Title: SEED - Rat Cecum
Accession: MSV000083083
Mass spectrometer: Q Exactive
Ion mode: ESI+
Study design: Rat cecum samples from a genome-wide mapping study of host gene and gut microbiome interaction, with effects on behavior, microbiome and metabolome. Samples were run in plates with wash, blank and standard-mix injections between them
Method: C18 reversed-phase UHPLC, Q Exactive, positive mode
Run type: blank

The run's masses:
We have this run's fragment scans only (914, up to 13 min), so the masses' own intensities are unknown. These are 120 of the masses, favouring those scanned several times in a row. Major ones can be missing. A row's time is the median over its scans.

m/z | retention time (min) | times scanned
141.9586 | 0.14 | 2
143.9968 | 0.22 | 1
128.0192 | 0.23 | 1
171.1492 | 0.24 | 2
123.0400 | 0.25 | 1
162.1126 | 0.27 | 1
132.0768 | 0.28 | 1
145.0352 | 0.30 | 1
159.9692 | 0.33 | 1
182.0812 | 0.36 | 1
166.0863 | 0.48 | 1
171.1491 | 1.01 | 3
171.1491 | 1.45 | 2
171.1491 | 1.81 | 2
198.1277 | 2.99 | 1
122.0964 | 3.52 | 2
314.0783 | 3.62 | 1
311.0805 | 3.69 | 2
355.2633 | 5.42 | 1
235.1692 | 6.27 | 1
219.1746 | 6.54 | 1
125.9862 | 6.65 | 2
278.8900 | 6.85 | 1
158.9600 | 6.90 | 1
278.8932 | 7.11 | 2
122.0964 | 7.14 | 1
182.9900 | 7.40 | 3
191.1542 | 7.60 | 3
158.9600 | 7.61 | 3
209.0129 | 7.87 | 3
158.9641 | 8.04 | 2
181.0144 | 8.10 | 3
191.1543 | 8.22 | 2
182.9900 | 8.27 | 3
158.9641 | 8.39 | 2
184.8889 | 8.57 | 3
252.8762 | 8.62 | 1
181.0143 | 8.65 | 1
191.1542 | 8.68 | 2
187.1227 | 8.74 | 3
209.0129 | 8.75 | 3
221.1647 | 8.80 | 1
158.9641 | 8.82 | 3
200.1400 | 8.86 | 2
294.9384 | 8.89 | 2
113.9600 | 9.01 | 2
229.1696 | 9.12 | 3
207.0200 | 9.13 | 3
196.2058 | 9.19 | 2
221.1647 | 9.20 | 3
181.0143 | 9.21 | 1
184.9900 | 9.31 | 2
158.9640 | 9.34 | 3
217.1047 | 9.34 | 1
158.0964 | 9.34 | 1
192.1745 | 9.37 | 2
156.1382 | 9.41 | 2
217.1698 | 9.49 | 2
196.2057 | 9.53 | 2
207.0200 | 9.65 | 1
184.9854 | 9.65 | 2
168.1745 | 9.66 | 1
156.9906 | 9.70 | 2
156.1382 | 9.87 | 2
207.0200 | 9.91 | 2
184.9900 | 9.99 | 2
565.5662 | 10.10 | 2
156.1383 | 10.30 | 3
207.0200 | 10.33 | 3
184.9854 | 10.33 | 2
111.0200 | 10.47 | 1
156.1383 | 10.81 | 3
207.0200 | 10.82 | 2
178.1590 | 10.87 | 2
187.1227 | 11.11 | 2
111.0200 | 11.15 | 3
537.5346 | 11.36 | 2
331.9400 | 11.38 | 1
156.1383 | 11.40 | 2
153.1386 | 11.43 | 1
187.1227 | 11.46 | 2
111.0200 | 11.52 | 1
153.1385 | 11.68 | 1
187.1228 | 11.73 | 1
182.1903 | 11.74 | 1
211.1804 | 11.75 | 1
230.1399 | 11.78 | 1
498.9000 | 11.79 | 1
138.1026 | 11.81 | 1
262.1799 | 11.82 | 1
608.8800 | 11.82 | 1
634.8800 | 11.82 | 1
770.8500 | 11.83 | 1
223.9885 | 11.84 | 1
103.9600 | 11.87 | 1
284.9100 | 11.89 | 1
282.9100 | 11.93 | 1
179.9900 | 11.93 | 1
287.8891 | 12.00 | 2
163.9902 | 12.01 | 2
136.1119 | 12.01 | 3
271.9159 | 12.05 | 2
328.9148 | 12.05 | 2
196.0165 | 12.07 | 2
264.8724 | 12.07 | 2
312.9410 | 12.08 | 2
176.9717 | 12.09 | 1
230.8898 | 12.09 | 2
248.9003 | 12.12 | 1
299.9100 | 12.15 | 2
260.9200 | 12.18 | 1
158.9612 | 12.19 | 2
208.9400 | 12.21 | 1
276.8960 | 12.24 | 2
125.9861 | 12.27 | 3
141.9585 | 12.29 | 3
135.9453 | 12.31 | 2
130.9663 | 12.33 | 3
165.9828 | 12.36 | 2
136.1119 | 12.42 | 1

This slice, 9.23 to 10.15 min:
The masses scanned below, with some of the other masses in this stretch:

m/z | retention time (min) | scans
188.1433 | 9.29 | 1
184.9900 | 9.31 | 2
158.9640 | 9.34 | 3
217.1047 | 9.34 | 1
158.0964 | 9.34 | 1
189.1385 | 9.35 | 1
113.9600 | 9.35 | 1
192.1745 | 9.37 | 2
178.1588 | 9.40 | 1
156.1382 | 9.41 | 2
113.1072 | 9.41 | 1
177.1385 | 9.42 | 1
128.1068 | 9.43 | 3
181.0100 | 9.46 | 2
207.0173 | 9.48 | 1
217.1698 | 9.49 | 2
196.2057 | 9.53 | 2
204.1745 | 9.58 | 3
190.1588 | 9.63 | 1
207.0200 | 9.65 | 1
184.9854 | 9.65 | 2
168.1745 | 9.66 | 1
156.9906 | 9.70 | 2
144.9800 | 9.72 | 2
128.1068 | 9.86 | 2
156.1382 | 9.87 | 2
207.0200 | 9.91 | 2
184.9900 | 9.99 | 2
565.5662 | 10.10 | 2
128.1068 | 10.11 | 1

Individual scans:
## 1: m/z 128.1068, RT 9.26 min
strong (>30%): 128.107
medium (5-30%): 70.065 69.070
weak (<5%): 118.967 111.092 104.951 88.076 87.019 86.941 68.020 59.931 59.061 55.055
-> Composition C7H14NO+; not identified further.
Peak assignments:
- 55.055 = C4H7+ loss of C3H7NO
- 69.070 = C5H9+ loss of C2H5NO
- 70.065 = C4H8N+ loss of C3H6O
- 88.076 = C4H10NO+ loss of C3H4
- 128.107 = C7H14NO+ (precursor)
Ranked candidates for C7H13NO [M+H]+:
- 1-acetylpiperidine, CC(=O)N1CCCCC1, p=0.13
- not listed, p=0.87

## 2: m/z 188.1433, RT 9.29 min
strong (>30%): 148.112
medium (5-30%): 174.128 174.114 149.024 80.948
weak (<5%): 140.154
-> Ion formula probably C13H18N+.
Peak assignments:
- 148.112 = C10H14N+ loss of C3H4
- 174.128 = C12H16N+ loss of CH2
Ranked candidates for C13H19NO [M+H-H2O]+:
- CC(=O)CC(C)NCCc1ccccc1, p=0.19
- not listed, p=0.81

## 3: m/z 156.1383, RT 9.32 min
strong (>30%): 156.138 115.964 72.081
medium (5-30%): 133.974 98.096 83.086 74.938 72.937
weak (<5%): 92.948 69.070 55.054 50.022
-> Ion C9H18NO+, likely [M+H]+ of C9H17NO; structure open.

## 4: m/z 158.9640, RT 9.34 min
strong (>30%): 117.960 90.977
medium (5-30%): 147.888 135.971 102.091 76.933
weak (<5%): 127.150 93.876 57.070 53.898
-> Reads as salt cluster ion.

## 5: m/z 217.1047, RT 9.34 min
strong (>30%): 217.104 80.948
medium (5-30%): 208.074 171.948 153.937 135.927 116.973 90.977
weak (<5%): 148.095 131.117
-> Reads as inorganic or metal-containing ion.

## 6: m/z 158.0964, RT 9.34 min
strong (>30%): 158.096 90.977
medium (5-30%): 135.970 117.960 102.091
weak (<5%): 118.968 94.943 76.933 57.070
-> Reads as inorganic or metal-containing ion. A better scan would help confirm this.

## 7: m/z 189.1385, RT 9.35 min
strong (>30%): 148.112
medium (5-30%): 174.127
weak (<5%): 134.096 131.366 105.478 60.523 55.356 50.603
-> Composition C12H17N2+; not identified further.
Peak assignments:
- 148.112 = C10H14N+ loss of C2H3N

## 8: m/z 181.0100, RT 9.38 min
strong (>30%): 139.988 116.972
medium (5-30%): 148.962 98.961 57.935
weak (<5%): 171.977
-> Reads as inorganic or metal-containing ion.

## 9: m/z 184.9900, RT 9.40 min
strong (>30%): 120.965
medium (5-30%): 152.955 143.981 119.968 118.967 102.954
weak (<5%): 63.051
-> Reads as inorganic or metal-containing ion.

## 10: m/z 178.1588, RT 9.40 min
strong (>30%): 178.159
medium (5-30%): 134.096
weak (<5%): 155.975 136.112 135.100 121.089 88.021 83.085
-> Ion C12H20N+, likely [M+H]+ of C12H19N; structure open.
Peak assignments:
- 83.085 = C6H11+ loss of C6H9N
- 134.096 = C9H12N+ loss of C3H8
- 136.112 = C9H14N+ loss of C3H6
- 178.159 = C12H20N+ (precursor)

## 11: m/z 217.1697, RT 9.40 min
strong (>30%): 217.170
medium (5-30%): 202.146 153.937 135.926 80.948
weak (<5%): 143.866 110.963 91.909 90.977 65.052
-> Ion formula probably C14H21N2+. Another ion of the same compound would help confirm this.

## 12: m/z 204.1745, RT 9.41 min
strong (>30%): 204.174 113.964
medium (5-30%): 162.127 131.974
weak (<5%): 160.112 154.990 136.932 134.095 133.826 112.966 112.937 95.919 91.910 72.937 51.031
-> Ion formula probably C14H22N+. A better scan would help confirm this.

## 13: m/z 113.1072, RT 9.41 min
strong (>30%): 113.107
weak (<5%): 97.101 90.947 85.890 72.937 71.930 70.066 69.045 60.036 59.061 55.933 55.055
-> Ion C6H13N2+, likely [M+H]+ of C6H12N2; structure open.

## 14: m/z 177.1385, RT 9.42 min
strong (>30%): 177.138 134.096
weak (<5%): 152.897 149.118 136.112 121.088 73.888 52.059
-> Ion C11H17N2+, likely [M+H]+ of C11H16N2; structure open.
Peak assignments:
- 134.096 = C9H12N+ loss of C2H5N
- 177.138 = C11H17N2+ (precursor)

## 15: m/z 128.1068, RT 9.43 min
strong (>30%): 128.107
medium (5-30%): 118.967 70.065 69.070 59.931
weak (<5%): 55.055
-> Composition C7H14NO+; not identified further.
Peak assignments:
- 55.055 = C4H7+ loss of C3H7NO
- 69.070 = C5H9+ loss of C2H5NO
- 70.065 = C4H8N+ loss of C3H6O
- 128.107 = C7H14NO+ (precursor)
Ranked candidates for C7H13NO [M+H]+:
- 1-acetylpiperidine, CC(=O)N1CCCCC1, p=0.13
- not listed, p=0.87

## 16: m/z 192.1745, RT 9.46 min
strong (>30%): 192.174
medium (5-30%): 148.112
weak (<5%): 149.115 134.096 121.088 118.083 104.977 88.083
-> Composition C13H22N+; not identified further.
Peak assignments:
- 121.088 = C8H11N+•
- 134.096 = C9H12N+ loss of C4H10
- 148.112 = C10H14N+ loss of C3H8
- 192.174 = C13H22N+ (precursor)

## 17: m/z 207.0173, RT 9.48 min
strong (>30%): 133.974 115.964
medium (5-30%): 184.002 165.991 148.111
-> Reads as inorganic or metal-containing ion.

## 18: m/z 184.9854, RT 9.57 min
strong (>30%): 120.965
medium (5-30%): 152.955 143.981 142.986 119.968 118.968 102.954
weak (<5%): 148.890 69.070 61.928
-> Reads as inorganic or metal-containing ion.

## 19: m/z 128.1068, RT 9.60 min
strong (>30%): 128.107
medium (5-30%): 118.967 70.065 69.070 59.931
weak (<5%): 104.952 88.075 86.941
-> Composition C7H14NO+; not identified further.
Peak assignments:
- 69.070 = C5H9+ loss of C2H5NO
- 70.065 = C4H8N+ loss of C3H6O
- 88.075 = C4H10NO+ loss of C3H4
- 128.107 = C7H14NO+ (precursor)
Ranked candidates for C7H13NO [M+H]+:
- 1-acetylpiperidine, CC(=O)N1CCCCC1, p=0.13
- not listed, p=0.87

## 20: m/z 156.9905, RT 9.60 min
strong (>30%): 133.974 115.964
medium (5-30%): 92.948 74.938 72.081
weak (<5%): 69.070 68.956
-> Reads as inorganic or metal-containing ion.

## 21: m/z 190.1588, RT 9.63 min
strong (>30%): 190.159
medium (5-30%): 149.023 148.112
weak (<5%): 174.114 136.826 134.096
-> Ion C13H20N+, likely [M+H]+ of C13H19N; structure open.
Peak assignments:
- 134.096 = C9H12N+ loss of C4H8
- 148.112 = C10H14N+ loss of C3H6
- 190.159 = C13H20N+ (precursor)
Ranked candidates for C13H19N [M+H]+:
- 2,4,7,8-tetramethyl-1,2,3,4-tetrahydroquinoline, Cc1ccc2c(c1C)NC(C)CC2C, p=0.14
- not listed, p=0.86

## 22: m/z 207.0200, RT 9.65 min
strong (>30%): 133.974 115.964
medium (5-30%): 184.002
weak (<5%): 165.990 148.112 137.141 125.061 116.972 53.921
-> Reads as inorganic or metal-containing ion. A better scan would help confirm this.

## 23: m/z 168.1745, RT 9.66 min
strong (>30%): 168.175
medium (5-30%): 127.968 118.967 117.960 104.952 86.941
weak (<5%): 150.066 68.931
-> Reads as inorganic or metal-containing ion.

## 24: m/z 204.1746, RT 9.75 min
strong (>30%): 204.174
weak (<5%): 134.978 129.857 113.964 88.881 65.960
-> Ion formula probably C14H22N+. A better scan would help confirm this.

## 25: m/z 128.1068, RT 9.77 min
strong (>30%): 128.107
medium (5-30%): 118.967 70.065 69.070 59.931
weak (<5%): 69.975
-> Composition C7H14NO+; not identified further.
Peak assignments:
- 69.070 = C5H9+ loss of C2H5NO
- 70.065 = C4H8N+ loss of C3H6O
- 128.107 = C7H14NO+ (precursor)
Ranked candidates for C7H13NO [M+H]+:
- 1-acetylpiperidine, CC(=O)N1CCCCC1, p=0.13
- not listed, p=0.87

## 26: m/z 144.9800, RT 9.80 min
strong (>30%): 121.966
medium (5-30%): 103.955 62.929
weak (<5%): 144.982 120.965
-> Reads as inorganic or metal-containing ion. A better scan would help confirm this.

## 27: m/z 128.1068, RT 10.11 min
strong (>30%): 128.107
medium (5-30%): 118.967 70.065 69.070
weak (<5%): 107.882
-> Composition C7H14NO+; not identified further.
Peak assignments:
- 69.070 = C5H9+ loss of C2H5NO
- 70.065 = C4H8N+ loss of C3H6O
- 128.107 = C7H14NO+ (precursor)
Ranked candidates for C7H13NO [M+H]+:
- 1-acetylpiperidine, CC(=O)N1CCCCC1, p=0.13
- not listed, p=0.87

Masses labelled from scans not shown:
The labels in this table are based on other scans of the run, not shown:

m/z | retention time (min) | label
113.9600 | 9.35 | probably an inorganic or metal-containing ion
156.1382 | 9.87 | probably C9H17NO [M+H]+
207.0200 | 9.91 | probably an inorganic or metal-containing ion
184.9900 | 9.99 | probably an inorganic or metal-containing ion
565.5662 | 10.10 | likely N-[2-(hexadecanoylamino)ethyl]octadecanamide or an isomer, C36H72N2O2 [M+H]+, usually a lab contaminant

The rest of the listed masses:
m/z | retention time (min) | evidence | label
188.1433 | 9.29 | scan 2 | tentatively C13H18N+
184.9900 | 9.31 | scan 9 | probably an inorganic or metal-containing ion
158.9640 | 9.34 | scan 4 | probably a salt cluster ion
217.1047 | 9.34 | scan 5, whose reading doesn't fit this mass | unknown
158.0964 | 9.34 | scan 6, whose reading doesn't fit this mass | unknown
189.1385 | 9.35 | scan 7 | C12H17N2+
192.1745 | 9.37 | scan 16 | C13H22N+
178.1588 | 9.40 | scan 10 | probably C12H19N [M+H]+
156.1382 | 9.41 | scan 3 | probably C9H17NO [M+H]+
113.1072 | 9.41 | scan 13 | probably C6H12N2 [M+H]+
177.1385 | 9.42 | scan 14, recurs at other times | probably C11H16N2 [M+H]+ (perhaps background, or a peak's tail)
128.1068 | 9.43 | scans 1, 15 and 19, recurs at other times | C7H14NO+ (perhaps background, or a peak's tail)
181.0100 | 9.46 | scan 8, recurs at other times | probably an inorganic or metal-containing ion (perhaps background, or a peak's tail)
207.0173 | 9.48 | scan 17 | probably an inorganic or metal-containing ion
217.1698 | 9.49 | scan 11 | tentatively C14H21N2+
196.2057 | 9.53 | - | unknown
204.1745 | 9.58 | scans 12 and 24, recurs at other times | tentatively C14H22N+ (perhaps background, or a peak's tail)
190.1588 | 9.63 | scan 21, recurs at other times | probably C13H19N [M+H]+ (perhaps background, or a peak's tail)
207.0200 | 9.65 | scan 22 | probably an inorganic or metal-containing ion
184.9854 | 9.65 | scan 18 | probably an inorganic or metal-containing ion
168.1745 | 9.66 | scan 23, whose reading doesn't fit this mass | unknown
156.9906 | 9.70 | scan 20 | probably an inorganic or metal-containing ion
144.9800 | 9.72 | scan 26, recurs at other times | probably an inorganic or metal-containing ion (perhaps background, or a peak's tail)
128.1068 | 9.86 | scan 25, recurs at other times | C7H14NO+ (perhaps background, or a peak's tail)
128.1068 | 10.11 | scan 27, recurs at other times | C7H14NO+ (perhaps background, or a peak's tail)